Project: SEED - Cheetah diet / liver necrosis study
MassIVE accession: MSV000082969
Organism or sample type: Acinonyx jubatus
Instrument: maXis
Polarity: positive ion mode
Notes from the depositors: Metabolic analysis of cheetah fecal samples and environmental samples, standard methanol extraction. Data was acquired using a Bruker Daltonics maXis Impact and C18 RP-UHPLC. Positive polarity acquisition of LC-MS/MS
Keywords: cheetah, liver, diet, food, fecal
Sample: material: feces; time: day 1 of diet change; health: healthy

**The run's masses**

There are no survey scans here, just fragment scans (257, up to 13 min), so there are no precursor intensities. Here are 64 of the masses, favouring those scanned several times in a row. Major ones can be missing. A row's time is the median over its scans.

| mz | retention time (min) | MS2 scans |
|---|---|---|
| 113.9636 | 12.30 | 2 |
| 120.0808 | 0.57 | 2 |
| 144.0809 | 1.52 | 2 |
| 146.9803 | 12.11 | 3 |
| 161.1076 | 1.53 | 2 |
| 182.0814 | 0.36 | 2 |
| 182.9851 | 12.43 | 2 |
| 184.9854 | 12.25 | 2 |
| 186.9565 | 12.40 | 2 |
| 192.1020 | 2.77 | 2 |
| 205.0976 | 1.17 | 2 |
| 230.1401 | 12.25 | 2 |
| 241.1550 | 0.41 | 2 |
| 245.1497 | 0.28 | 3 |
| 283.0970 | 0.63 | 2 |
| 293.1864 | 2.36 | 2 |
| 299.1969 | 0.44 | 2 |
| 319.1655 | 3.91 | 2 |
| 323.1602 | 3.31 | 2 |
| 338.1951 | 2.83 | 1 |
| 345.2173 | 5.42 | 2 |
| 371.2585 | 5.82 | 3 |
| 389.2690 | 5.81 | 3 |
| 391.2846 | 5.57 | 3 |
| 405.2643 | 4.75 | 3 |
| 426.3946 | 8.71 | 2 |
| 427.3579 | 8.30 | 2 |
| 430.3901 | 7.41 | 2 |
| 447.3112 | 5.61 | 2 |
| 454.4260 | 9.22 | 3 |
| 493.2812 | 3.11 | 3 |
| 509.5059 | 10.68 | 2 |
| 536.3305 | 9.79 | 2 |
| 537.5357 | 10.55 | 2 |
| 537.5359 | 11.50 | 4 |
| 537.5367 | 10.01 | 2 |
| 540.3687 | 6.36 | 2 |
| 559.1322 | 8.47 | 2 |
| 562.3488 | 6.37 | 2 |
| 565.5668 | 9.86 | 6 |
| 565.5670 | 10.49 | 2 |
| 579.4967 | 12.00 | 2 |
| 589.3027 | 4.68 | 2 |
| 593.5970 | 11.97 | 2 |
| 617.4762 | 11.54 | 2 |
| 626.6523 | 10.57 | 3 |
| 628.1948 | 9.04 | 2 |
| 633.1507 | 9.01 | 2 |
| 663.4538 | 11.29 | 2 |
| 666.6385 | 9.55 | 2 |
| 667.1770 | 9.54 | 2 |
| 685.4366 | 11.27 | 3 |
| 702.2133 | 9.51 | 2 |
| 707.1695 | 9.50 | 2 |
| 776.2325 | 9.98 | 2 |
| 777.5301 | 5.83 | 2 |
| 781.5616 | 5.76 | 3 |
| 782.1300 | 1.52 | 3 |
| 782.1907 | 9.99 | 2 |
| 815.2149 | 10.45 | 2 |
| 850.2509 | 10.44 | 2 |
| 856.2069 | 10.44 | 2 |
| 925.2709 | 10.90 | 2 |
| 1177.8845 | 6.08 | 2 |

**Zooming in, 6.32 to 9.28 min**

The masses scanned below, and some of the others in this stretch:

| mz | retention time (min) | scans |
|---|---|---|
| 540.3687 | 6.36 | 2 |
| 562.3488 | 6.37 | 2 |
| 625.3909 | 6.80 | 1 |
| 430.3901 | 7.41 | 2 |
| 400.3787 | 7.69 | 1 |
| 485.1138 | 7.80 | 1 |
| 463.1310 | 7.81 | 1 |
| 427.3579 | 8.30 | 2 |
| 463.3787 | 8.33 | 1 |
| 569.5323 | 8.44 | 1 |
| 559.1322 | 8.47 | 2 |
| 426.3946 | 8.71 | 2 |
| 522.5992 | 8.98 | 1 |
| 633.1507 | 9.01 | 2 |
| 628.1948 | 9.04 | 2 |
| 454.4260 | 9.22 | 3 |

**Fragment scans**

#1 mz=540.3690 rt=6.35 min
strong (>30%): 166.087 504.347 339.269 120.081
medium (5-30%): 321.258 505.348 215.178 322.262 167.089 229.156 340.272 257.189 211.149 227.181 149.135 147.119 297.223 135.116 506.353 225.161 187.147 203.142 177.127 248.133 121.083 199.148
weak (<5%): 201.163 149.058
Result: Likely Phe-DCA, CC(CCC(=O)NC(Cc1ccccc1)C(=O)O)C1CCC2C3CCC4CC(O)CCC4(C)C3CC(O)C12C (C33H49NO5, [M+H]+). Confidence 0.72. Likely class: Steroids and steroid derivatives.
Structure candidates for C33H49NO5 [M+H]+, most likely first:
Phe-DCA, CC(CCC(=O)NC(Cc1ccccc1)C(=O)O)C1CCC2C3CCC4CC(O)CCC4(C)C3CC(O)C12C: 0.72
Phenylalanine conjugated chenodeoxycholic acid, CC(CCC(=O)NC(Cc1ccccc1)C(=O)O)C1CCC2C3C(O)CC4CC(O)CCC4(C)C3CCC12C: 0.04
none of these: 0.24
Peaks:
120.081 C8H10N+ phenylalanine immonium
135.116 C10H15+
166.087 C9H12NO2+ from *NC(Cc1ccccc1)C(=O)O
177.127 C12H17O+
199.148 C15H19+
201.163 C15H21+
211.149 C16H19+
257.189 C18H25O+
321.258 C24H33+
339.269 C24H35O+
504.347 C33H46NO3+ loss of 2 H2O

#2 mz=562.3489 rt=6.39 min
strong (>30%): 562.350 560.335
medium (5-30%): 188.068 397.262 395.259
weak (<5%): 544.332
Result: Elutes with scan 1, and together they fit one molecule, C33H49NO5, as [M+H]+ there and [M+Na]+ here. The ion is then C33H49NNaO5+.

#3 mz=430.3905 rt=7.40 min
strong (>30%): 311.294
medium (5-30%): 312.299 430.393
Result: Tentative composition C25H52NO4+. Confidence 0.80.
Structure candidates, most likely first:
bis(2-hydroxyethyl)-methyl-(2-octadecanoyloxyethyl)azanium, CCCCCCCCCCCCCCCCCC(=O)OCC[N+](C)(CCO)CCO as [M]+: 0.23
2-(2-prop-2-enoxyethoxy)ethyl octadecanoate, C=CCOCCOCCOC(=O)CCCCCCCCCCCCCCCCC as [M+NH4]+: 0.07
none of these: 0.70
Peaks:
311.294 C20H39O2+
430.393 C25H52NO4+ (precursor)

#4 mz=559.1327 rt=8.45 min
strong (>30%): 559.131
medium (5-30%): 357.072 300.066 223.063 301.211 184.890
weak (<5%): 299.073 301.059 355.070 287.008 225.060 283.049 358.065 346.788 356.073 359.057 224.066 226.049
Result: Likely siloxane background ion. A better scan would help confirm this. Confidence 0.93.

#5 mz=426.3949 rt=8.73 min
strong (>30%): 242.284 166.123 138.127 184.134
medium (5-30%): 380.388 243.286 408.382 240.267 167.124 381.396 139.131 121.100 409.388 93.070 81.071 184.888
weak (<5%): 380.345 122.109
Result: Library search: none. Formula: undetermined. Losses from the precursor: CH2O2 to 380.388. By mass alone: 166.123 C10H16NO+, 93.070 C7H9+.

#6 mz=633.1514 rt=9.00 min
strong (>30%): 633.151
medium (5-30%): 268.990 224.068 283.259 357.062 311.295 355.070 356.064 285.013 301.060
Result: Likely siloxane background ion. A better scan would help confirm this. Confidence 0.93.

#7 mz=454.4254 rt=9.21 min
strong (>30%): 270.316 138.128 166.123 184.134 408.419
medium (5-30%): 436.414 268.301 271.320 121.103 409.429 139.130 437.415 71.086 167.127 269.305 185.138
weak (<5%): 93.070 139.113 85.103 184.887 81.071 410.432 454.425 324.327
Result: [M+H]+ of C28H55NO3; a weak lead is 10-(octadecylamino)-10-oxodecanoic acid, CCCCCCCCCCCCCCCCCCNC(=O)CCCCCCCCC(=O)O or something close to it. Confidence 0.69. Likely class: Fatty Acyls.
Peaks:
71.086 C5H11+
93.070 C7H9+
138.128 C9H16N+
166.123 C10H16NO+
184.134 C10H18NO2+
270.316 C18H40N+
436.414 C28H54NO2+ loss of H2O
454.425 C28H56NO3+ (precursor)

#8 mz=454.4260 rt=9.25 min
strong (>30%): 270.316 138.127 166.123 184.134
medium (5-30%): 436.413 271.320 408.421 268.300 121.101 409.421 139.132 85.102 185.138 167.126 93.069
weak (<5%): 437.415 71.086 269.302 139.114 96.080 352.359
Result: [M+H]+ of C28H55NO3; a weak lead is 10-(octadecylamino)-10-oxodecanoic acid, CCCCCCCCCCCCCCCCCCNC(=O)CCCCCCCCC(=O)O or something close to it. Confidence 0.69. Likely class: Fatty Acyls.
Peaks:
71.086 C5H11+
85.102 C6H13+
93.069 C7H9+
121.101 C9H13+
138.127 C9H16N+
166.123 C10H16NO+
184.134 C10H18NO2+
268.300 C18H38N+
270.316 C18H40N+
408.421 C27H54NO+ loss of CH2O2

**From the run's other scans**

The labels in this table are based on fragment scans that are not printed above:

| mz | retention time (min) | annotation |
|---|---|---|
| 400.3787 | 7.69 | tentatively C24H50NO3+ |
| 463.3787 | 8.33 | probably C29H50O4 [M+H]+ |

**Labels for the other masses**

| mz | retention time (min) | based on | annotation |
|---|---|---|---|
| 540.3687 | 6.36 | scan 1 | likely Phe-DCA, C33H49NO5 [M+H]+ |
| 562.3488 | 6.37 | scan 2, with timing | probably [M+Na]+ of the molecule that gives 540.3687 (likely Phe-DCA) |
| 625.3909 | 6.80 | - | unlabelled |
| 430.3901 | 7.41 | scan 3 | tentatively C25H52NO4+ |
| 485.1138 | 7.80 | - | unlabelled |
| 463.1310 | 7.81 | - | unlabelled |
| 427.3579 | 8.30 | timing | probably [M+H-2H2O]+ of the molecule that gives 463.3787 (C29H50O4) |
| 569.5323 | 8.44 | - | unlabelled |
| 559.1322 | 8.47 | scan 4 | probably a siloxane background ion |
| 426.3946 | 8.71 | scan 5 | unlabelled |
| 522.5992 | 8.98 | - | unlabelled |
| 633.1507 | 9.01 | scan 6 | probably a siloxane background ion |
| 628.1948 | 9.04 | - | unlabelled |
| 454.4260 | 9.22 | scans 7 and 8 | tentatively 10-(octadecylamino)-10-oxodecanoic acid or an isomer, C28H55NO3 [M+H]+, usually a lab contaminant |

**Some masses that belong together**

- At 6.36 min, 2 masses probably come from one molecule, likely Phe-DCA (C33H49NO5): 540.3687 [M+H]+ and 562.3488 [M+Na]+.
- At 8.33 min, 2 masses probably come from one molecule, C29H50O4: 463.3787 [M+H]+ and 427.3579 [M+H-2H2O]+.